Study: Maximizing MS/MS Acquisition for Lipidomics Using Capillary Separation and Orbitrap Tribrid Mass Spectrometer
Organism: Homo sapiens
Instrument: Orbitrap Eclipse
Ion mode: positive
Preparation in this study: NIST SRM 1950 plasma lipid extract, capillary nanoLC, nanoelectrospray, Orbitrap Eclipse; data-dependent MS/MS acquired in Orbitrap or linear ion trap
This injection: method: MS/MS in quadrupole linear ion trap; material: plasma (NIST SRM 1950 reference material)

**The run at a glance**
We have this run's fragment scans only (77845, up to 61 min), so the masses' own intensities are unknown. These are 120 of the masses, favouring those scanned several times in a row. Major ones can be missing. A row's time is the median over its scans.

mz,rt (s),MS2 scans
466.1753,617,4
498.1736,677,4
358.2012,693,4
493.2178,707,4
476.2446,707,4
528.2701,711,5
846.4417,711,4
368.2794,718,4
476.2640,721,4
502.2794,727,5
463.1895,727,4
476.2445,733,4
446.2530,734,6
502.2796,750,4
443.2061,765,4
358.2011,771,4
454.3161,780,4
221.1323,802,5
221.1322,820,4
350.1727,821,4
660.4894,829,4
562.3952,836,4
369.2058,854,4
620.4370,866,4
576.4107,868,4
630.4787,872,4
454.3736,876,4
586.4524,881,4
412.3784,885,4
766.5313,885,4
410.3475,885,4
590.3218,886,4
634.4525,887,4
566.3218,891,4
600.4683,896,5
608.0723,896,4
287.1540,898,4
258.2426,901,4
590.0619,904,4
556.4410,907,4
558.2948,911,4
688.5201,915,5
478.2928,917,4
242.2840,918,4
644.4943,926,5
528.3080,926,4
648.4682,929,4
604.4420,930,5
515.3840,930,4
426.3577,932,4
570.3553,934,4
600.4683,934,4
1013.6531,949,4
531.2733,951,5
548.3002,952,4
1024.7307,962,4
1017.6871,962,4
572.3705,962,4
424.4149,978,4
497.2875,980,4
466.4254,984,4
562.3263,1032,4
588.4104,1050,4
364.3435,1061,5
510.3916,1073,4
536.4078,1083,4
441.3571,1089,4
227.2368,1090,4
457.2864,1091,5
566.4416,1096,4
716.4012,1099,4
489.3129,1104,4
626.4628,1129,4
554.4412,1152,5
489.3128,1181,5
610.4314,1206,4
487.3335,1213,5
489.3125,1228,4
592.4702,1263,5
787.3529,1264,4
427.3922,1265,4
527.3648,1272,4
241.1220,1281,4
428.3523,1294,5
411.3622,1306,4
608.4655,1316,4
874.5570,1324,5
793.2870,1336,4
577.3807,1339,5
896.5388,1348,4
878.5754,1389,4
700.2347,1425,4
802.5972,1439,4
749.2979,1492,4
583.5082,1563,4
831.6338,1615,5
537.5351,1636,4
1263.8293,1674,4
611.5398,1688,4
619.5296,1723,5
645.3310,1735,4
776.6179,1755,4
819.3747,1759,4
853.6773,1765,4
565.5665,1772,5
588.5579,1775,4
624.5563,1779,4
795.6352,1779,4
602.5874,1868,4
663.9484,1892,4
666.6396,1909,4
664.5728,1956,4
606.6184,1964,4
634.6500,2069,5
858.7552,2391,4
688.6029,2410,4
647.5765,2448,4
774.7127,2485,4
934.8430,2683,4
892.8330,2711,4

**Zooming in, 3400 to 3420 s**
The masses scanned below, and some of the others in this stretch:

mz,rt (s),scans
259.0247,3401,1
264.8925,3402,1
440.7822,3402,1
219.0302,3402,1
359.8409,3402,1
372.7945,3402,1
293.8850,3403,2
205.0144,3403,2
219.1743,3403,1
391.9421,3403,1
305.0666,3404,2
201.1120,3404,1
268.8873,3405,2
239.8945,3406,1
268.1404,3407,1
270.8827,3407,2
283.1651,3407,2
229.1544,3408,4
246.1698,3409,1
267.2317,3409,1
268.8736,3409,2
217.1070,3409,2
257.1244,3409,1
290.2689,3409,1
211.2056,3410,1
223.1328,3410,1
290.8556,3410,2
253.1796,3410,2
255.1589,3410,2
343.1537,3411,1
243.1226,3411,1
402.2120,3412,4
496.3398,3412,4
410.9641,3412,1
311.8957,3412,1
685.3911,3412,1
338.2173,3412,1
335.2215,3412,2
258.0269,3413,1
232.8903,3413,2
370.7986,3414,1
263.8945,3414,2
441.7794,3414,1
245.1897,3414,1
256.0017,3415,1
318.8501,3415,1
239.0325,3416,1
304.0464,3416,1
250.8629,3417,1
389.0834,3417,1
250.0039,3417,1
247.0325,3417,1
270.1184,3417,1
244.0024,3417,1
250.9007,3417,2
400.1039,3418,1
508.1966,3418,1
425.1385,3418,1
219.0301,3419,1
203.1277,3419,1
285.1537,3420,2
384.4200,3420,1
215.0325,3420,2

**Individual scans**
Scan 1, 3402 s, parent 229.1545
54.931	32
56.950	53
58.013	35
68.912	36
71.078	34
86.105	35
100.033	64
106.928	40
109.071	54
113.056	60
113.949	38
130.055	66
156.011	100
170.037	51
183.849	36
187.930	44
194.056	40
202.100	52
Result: Tentative composition C11H21N2O3+. This scan alone may not settle the call. Some main peaks are unassigned, so the spectrum may be mixed.

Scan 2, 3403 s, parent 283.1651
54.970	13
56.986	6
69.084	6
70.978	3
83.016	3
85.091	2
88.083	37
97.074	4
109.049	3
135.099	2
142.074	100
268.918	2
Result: Tentative composition C14H23N2O4+. This scan alone may not settle the call. Estimated probability 0.73.
Chance of each structure for C7H11NO2 [2M+H]+:
- 0.24 1-morpholin-4-ylprop-2-en-1-one, C=CC(=O)N1CCOCC1
- 0.76 something else

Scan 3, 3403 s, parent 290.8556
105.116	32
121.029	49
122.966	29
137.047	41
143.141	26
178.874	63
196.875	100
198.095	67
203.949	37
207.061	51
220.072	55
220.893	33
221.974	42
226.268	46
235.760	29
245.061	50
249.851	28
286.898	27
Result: Not annotated.

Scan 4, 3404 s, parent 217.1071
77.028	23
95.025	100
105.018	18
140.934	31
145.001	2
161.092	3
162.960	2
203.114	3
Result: Tentative composition C10H17O5+. This ion alone may not settle the call. Some main peaks are unassigned, so the spectrum may be mixed.

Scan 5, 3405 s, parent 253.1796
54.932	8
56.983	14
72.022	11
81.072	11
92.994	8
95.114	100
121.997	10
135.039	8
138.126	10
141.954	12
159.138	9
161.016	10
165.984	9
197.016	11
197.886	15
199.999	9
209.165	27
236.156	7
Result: Tentative composition C15H25O3+. This ion alone may not settle the call. Some main peaks are unassigned, so the spectrum may be mixed.

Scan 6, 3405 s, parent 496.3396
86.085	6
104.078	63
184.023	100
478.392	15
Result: The ion is C24H51NO7P+.

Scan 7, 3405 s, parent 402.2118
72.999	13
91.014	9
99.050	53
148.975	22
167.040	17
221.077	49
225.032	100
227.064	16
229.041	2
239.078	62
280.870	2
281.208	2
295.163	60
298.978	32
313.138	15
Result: Reads as siloxane background ion. This scan alone may not settle the call. Estimated probability 0.93.

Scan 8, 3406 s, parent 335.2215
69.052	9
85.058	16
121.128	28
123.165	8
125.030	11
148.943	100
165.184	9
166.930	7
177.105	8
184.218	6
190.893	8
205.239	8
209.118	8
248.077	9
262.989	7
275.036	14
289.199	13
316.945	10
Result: Tentative composition C20H31O4+.

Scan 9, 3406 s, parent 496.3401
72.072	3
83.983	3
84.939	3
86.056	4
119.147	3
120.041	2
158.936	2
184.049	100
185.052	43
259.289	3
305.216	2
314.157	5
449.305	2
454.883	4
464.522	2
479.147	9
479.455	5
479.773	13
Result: Tentative composition C24H51NO7P+. Estimated probability 0.62. Likely class: Glycerophospholipids.

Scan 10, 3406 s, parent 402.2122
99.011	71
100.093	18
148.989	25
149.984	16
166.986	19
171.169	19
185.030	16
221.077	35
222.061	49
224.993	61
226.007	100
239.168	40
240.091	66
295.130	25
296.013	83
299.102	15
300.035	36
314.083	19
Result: Reads as siloxane background ion. This scan alone may not settle the call. Estimated probability 0.93.

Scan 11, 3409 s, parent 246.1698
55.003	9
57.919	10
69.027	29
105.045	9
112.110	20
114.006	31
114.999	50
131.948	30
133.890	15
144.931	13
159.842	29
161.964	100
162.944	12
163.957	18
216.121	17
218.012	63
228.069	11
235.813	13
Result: Tentative composition C12H24NO4+. Some main peaks are unassigned, so the spectrum may be mixed.

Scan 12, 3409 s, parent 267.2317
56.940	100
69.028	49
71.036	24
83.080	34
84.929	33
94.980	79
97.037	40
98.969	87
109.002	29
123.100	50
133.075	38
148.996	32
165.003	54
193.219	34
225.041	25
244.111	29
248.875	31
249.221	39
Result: Tentative composition C17H31O2+. Some main peaks are unassigned, so the spectrum may be mixed.

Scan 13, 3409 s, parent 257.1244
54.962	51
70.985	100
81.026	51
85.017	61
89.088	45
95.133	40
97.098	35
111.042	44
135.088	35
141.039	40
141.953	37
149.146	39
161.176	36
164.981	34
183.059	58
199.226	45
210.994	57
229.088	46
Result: Not annotated.

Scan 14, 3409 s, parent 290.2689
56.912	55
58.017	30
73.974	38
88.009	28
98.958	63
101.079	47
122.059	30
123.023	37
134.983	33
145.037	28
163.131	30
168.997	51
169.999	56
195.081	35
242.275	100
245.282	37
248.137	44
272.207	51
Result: Tentative composition C16H36NO3+. Some main peaks are unassigned, so the spectrum may be mixed.

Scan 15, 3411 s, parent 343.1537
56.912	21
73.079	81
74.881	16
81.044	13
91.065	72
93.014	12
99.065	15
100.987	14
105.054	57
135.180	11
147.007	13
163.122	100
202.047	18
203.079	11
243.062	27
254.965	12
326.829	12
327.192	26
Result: Unassigned.

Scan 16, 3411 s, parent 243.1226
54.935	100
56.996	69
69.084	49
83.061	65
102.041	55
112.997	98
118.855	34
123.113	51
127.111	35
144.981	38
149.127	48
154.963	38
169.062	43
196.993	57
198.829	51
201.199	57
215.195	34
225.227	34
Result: Not annotated.

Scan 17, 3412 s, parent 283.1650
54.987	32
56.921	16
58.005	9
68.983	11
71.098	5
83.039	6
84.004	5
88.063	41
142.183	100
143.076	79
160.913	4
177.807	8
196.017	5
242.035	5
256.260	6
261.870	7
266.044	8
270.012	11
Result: Tentative composition C14H23N2O4+. This scan alone may not settle the call. Some main peaks are unassigned, so the spectrum may be mixed.

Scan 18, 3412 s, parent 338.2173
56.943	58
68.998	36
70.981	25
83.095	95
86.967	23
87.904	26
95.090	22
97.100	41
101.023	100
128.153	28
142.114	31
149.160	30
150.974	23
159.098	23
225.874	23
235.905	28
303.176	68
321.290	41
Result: Tentative composition C15H32NO7+. The call may need more than this one scan. Some main peaks are unassigned, so the spectrum may be mixed.

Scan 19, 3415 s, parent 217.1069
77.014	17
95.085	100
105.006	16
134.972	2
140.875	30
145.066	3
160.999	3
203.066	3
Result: Tentative composition C10H17O5+. This ion alone may not settle the call. Estimated probability 0.73.
Assigned peaks:
- m/z 95.085 C7H11+ (C3H6O5 lost)

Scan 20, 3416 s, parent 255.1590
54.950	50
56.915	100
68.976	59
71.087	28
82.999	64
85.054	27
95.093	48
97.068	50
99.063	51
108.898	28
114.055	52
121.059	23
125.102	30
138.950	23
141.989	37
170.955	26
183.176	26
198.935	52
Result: Not annotated.

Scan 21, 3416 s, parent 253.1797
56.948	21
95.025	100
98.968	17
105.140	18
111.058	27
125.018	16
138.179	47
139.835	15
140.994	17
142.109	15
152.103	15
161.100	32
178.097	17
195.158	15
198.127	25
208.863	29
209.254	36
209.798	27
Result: Tentative composition C15H25O3+. This ion alone may not settle the call. Some main peaks are unassigned, so the spectrum may be mixed.

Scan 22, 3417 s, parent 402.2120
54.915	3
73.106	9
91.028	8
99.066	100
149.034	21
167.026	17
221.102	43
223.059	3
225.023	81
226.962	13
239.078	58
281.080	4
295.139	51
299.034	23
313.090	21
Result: Reads as siloxane background ion. This scan alone may not settle the call. Estimated probability 0.93.

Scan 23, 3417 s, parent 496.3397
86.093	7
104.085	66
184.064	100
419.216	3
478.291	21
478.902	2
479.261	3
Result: Tentative composition C24H51NO7P+. Estimated probability 0.71.

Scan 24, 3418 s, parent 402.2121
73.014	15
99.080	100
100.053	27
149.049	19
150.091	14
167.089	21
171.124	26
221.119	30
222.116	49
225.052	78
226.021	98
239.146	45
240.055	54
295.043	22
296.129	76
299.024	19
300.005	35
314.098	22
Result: Tentative composition C19H32NO8+. Some main peaks are unassigned, so the spectrum may be mixed.

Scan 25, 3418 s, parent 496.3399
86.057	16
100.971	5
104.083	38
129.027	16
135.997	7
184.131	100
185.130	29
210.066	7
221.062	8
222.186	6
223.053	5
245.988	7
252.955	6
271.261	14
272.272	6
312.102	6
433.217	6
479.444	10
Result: Tentative composition C24H51NO7P+. This scan alone may not settle the call. Some main peaks are unassigned, so the spectrum may be mixed.

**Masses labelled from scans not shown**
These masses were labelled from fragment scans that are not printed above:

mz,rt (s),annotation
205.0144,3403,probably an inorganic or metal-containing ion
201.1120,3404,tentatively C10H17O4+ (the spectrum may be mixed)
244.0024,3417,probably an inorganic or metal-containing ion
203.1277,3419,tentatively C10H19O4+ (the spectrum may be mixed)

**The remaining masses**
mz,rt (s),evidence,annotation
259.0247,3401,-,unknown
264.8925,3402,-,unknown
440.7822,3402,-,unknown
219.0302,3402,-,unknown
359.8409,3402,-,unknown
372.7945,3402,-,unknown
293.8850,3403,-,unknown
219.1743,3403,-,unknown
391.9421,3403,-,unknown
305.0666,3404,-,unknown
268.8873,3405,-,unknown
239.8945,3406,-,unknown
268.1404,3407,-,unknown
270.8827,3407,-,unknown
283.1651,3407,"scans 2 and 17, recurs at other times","tentatively C14H23N2O4+ (perhaps background, or a peak's tail)"
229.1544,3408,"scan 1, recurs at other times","tentatively C11H21N2O3+ (the spectrum may be mixed) (perhaps background, or a peak's tail)"
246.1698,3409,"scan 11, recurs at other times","tentatively C12H24NO4+ (the spectrum may be mixed) (perhaps background, or a peak's tail)"
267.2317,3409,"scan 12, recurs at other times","tentatively C17H31O2+ (the spectrum may be mixed) (perhaps background, or a peak's tail)"
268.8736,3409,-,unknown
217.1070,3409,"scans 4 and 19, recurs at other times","tentatively C10H17O5+ (the spectrum may be mixed) (perhaps background, or a peak's tail)"
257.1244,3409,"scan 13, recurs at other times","unknown (perhaps background, or a peak's tail)"
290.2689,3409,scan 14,tentatively C16H36NO3+ (the spectrum may be mixed)
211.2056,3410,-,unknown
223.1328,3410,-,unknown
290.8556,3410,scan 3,unknown
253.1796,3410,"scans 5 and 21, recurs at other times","tentatively C15H25O3+ (the spectrum may be mixed) (perhaps background, or a peak's tail)"
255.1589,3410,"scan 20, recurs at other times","unknown (perhaps background, or a peak's tail)"
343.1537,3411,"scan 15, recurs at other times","unknown (perhaps background, or a peak's tail)"
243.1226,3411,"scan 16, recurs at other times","unknown (perhaps background, or a peak's tail)"
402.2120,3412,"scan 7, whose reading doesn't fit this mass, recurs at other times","unknown (perhaps background, or a peak's tail)"
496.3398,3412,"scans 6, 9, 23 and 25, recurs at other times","probably C24H51NO7P+ (perhaps background, or a peak's tail)"
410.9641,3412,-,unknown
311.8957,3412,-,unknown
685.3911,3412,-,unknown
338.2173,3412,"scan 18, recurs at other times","tentatively C15H32NO7+ (the spectrum may be mixed) (perhaps background, or a peak's tail)"
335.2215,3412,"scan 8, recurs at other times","tentatively C20H31O4+ (perhaps background, or a peak's tail)"
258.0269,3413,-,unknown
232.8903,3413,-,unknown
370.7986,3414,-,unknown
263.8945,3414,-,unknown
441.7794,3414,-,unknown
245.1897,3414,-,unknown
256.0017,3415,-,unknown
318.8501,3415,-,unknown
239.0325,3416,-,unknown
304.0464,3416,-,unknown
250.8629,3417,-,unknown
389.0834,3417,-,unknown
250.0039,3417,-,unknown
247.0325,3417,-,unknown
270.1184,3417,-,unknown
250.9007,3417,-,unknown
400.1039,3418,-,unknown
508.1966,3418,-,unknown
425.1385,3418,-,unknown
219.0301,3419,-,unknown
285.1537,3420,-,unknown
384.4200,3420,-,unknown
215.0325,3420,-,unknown